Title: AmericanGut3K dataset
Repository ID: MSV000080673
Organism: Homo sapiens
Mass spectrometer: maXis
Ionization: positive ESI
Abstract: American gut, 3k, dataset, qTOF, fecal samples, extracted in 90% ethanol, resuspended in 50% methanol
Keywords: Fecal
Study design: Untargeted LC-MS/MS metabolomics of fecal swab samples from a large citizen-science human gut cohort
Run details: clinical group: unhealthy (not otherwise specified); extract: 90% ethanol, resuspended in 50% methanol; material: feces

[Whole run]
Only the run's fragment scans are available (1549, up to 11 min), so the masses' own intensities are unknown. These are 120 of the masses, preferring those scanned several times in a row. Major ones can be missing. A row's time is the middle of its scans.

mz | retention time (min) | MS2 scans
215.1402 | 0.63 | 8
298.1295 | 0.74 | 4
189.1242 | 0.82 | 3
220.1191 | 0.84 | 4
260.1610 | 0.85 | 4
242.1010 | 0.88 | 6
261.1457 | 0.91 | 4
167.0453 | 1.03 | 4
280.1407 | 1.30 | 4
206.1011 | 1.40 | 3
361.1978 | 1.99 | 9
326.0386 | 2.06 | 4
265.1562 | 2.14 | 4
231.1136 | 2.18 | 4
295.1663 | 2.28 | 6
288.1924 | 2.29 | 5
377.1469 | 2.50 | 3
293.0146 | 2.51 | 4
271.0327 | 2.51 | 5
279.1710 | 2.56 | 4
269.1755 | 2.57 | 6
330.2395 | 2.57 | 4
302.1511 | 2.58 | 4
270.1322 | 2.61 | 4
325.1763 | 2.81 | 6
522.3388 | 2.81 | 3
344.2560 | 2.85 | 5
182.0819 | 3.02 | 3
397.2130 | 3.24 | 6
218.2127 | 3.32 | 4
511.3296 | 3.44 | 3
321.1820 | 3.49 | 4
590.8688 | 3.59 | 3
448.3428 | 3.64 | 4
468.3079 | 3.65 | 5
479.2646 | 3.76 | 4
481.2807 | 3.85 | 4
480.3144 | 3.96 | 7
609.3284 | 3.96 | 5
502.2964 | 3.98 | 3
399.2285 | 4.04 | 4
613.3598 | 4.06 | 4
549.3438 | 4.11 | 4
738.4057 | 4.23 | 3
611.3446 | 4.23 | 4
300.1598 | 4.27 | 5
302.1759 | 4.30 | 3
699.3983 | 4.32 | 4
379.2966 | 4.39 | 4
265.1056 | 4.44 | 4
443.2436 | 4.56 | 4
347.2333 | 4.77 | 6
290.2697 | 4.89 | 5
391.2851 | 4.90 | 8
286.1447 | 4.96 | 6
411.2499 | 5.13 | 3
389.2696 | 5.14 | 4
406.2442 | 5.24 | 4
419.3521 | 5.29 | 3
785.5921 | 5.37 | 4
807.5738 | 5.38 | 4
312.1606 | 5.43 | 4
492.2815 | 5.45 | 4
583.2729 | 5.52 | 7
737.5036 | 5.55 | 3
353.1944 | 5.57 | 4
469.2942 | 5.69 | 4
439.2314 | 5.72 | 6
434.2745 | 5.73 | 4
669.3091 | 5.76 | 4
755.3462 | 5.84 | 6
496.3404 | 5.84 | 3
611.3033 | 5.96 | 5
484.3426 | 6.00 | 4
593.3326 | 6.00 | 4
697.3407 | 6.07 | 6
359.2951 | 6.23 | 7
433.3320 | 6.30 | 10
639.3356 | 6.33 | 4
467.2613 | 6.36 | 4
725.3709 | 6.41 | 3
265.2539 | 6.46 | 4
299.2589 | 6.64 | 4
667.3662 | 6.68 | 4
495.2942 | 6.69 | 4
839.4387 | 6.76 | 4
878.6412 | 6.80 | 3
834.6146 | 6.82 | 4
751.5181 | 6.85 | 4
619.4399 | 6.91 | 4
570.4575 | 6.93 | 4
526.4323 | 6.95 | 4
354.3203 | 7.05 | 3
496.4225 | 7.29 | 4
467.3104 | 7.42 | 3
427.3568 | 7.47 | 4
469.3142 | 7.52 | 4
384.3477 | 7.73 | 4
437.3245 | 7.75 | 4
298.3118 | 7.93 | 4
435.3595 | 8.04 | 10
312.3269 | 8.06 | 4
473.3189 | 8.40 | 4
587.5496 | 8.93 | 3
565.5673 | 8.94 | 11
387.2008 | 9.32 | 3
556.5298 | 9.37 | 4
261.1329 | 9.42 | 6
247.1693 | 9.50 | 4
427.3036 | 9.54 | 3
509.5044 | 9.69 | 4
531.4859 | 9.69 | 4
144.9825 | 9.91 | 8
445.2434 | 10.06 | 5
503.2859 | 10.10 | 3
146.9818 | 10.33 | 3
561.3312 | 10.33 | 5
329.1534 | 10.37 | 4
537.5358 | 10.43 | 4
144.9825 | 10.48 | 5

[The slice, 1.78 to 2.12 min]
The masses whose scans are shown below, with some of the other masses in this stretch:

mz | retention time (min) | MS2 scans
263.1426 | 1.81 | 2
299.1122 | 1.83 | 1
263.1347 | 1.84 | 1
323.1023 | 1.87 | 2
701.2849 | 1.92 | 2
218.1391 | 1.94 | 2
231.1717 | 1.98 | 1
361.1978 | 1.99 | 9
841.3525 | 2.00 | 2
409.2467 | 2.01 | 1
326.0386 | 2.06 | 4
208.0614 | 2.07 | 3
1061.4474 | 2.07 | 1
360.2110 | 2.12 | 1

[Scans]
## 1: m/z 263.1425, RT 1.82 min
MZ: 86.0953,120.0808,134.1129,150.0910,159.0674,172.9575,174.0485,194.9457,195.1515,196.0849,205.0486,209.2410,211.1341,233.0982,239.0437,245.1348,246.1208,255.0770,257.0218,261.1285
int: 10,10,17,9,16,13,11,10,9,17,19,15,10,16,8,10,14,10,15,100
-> Small ions: 86.0953 C5H12N+. Candidate ion formulas, none certain: C19H19O+ 0.44.

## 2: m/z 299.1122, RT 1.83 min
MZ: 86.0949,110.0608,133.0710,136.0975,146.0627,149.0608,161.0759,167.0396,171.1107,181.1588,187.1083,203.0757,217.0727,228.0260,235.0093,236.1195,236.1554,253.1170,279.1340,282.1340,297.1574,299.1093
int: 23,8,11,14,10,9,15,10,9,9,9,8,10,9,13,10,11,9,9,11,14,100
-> Small ions: 136.0975 C5H14NO3+, 110.0608 C6H8NO+.

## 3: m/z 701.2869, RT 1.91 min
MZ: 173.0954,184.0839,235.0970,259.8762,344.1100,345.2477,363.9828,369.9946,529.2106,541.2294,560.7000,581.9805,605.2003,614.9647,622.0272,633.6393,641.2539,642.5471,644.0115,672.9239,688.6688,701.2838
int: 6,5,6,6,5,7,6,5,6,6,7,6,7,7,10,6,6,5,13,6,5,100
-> Tentative composition C27H50NaO19+. This ion alone may not settle the call.

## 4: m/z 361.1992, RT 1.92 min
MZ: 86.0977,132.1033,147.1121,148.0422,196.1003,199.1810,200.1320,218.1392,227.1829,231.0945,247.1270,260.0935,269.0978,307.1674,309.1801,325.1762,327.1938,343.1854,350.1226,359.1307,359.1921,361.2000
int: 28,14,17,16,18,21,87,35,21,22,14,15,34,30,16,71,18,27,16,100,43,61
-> Neutral losses: 2 H2O to 325.1762, 3 H2O to 307.1674. Small ions: 147.1121 C6H15N2O2+.

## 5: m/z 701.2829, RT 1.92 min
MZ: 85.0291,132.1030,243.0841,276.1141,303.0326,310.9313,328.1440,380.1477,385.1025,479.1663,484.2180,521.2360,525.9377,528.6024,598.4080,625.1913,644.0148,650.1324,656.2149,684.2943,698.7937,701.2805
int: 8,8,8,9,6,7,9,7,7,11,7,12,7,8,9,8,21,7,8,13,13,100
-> Tentative composition C27H50NaO19+. This ion alone may not settle the call.

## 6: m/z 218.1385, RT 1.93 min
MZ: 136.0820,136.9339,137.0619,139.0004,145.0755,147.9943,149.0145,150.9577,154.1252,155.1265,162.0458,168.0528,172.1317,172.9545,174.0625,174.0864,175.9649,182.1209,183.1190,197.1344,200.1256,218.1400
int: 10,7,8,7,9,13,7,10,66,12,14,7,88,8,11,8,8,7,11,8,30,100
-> Neutral losses: CH2O2 to 172.1317. Small ions: 145.0755 C9H9N2+.

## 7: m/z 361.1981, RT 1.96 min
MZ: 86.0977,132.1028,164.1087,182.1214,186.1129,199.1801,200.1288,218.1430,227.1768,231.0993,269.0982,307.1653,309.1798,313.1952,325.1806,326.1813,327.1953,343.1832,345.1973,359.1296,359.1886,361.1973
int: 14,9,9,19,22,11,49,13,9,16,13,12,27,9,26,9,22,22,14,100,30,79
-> Tentative composition C16H29N2O7+. This scan alone may not settle the call.

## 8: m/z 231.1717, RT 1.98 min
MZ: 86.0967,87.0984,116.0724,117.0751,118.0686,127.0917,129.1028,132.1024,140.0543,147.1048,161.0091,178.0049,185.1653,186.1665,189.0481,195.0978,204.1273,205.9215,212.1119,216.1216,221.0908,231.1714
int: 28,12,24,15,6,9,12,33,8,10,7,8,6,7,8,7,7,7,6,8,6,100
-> Tentative composition C11H23N2O3+. This scan alone may not settle the call.

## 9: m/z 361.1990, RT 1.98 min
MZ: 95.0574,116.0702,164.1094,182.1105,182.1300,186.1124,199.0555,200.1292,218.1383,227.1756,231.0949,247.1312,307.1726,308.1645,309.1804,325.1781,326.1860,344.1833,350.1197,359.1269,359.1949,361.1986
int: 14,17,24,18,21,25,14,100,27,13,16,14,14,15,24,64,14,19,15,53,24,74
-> Tentative composition C16H29N2O7+. This scan alone may not settle the call.

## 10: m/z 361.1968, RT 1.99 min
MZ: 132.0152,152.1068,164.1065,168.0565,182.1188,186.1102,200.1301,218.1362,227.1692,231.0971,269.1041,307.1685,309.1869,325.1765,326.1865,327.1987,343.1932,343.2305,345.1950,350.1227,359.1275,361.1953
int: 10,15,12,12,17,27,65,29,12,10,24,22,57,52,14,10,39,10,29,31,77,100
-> Tentative composition C16H29N2O7+. This scan alone may not settle the call.

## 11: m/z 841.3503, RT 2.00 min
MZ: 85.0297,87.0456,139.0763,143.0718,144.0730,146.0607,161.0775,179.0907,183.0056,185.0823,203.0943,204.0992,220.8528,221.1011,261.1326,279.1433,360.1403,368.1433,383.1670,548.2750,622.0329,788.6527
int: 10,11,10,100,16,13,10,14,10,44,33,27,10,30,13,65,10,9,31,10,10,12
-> Tentative composition C33H61O24+. This scan alone may not settle the call.

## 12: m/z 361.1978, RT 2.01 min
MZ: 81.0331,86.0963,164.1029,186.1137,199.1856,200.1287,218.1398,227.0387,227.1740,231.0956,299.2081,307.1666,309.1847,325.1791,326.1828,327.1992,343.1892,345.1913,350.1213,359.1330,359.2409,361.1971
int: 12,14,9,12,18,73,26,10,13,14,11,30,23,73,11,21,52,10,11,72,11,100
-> Tentative composition C16H29N2O7+. This scan alone may not settle the call.

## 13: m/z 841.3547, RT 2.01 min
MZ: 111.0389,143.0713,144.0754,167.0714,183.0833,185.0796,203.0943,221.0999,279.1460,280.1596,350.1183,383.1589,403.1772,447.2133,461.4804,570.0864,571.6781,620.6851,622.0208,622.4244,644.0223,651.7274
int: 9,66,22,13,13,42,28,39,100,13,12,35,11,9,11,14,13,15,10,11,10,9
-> Tentative composition C33H61O24+. This scan alone may not settle the call.

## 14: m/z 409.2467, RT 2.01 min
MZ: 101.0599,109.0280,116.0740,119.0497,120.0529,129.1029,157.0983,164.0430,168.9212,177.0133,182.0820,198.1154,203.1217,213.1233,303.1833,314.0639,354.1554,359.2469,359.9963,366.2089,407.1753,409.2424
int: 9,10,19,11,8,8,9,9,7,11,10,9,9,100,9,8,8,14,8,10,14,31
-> Small ions: 129.1029 C6H13N2O+, 101.0599 C5H9O2+.

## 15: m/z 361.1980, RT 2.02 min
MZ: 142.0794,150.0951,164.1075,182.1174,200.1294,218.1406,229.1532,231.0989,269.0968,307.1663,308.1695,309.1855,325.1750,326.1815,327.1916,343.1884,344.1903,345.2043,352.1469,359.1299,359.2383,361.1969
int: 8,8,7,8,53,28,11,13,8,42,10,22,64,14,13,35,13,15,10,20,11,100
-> Tentative composition C16H29N2O7+. This scan alone may not settle the call.
Annotated peaks:
  164.1075 C10H14NO+
  182.1174 C10H16NO2+
  200.1294 C13H16N2+•
  218.1406 C13H18N2O+•
  229.1532 C11H21N2O3+
  307.1663 C16H23N2O4+ (3 H2O lost)
  325.1750 C16H25N2O5+ (2 H2O lost)
  326.1815 C16H26N2O5+•
  361.1969 precursor

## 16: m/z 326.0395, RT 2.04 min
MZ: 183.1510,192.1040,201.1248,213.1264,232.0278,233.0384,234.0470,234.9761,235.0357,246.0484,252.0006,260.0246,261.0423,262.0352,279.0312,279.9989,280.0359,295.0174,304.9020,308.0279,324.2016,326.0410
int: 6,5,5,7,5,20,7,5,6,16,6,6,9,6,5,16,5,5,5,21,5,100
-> Neutral losses: H2O to 308.0279, C3H9NO2 to 234.9761.

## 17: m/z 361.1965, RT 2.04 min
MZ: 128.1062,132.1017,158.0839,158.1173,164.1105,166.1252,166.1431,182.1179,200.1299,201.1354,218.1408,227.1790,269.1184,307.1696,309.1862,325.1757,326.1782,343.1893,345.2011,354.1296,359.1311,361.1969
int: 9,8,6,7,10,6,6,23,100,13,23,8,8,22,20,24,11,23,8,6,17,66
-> Tentative composition C16H29N2O7+. This scan alone may not settle the call.
Annotated peaks:
  128.1062 C7H14NO+
  132.1017 C6H14NO2+
  158.1173 C8H16NO2+
  182.1179 C10H16NO2+
  200.1299 C13H16N2+•
  218.1408 C13H18N2O+•
  325.1757 C16H25N2O5+ (2 H2O lost)
  361.1969 precursor

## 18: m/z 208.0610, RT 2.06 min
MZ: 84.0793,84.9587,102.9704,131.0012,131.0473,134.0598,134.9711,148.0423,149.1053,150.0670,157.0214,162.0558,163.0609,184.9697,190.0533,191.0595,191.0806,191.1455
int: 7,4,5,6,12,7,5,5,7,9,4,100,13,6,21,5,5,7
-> Ion formula C10H10NO4+; adduct and structure open. This scan alone may not settle the call.

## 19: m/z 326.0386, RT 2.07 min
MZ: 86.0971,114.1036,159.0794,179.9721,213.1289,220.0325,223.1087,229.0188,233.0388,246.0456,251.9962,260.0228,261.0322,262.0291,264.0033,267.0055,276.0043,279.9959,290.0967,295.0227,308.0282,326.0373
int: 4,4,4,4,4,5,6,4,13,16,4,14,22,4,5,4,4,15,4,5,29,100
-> [M+H]+ of C11H11N5O3S2, probably Urothion, CSc1c(C(O)CO)sc2nc3nc(N)[nH]c(=O)c3nc12.
Annotated peaks:
  260.0228 C10H6N5O2S+
  261.0322 C10H7N5O2S+•
  279.9959 C9H6N5O2S2+ (C2H6O lost)
  308.0282 C11H10N5O2S2+ (H2O lost)
  326.0373 precursor
Possible structures for C11H11N5O3S2 [M+H]+ (probability):
  Urothion, CSc1c(C(O)CO)sc2nc3nc(N)[nH]c(=O)c3nc12 71%
  other 29%

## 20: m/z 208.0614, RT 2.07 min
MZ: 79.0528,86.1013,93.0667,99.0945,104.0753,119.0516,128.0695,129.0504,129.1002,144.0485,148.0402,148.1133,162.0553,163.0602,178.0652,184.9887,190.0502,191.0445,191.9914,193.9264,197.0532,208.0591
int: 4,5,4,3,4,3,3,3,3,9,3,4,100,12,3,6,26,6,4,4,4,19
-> Ion C10H10NO4+, likely [M+H]+ of C10H9NO4; structure open. This scan alone may not settle the call.
Annotated peaks:
  162.0553 C9H8NO2+ (CH2O2 lost)
  190.0502 C10H8NO3+ (H2O lost)
  208.0591 precursor

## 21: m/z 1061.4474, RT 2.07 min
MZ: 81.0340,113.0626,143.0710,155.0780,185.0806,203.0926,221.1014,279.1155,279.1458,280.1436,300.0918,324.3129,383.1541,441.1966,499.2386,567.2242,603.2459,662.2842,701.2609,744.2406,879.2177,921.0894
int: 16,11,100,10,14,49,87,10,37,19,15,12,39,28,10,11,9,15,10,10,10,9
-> Small ions: 143.0710 C7H11O3+, 81.0340 C5H5O+.

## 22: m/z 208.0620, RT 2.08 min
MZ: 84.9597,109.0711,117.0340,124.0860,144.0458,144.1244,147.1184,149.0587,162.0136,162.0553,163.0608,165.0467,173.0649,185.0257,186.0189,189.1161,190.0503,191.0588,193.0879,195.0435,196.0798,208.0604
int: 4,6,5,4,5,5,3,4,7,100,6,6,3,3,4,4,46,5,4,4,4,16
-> Neutral losses: H2O to 190.0503, CH2O2 to 162.0553.

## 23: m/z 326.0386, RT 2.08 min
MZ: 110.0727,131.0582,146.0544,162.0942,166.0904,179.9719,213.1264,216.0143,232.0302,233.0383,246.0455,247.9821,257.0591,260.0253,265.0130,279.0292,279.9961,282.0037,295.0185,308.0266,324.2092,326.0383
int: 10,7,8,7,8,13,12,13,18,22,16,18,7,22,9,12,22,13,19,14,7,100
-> Tentatively Urothion, CSc1c(C(O)CO)sc2nc3nc(N)[nH]c(=O)c3nc12 (C11H11N5O3S2, [M+H]+). This scan alone may not settle the call.
Annotated peaks:
  246.0455 C10H8N5OS+ (CH4O2S lost)
  260.0253 C7H10N5O2S2+ (C4H2O lost)
  279.9961 C9H6N5O2S2+ (C2H6O lost)
  295.0185 C10H9N5O2S2+•
  308.0266 C11H10N5O2S2+ (H2O lost)
  326.0383 precursor
Possible structures for C11H11N5O3S2 [M+H]+ (probability):
  Urothion, CSc1c(C(O)CO)sc2nc3nc(N)[nH]c(=O)c3nc12 65%
  other 35%

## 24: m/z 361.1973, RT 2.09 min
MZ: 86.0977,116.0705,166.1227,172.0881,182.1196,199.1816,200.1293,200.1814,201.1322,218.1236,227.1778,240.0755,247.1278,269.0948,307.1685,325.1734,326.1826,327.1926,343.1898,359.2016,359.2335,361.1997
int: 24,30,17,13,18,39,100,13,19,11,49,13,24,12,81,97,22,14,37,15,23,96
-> Small ions: 166.1227 C10H16NO+, 116.0705 C5H10NO2+.

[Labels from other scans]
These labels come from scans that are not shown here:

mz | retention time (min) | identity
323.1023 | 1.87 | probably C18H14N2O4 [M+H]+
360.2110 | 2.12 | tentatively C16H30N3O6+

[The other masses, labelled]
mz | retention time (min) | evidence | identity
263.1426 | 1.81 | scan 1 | no label
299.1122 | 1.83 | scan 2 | no label
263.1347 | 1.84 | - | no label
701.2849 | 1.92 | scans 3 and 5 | tentatively C27H50NaO19+
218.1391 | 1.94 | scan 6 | no label
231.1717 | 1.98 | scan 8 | tentatively C11H23N2O3+
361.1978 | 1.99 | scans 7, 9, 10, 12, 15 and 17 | tentatively C16H29N2O7+
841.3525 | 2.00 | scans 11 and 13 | tentatively C33H61O24+
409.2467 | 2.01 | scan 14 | no label
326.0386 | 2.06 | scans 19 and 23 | likely Urothion, C11H11N5O3S2 [M+H]+
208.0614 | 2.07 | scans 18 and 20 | probably C10H9NO4 [M+H]+
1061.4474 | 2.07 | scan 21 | no label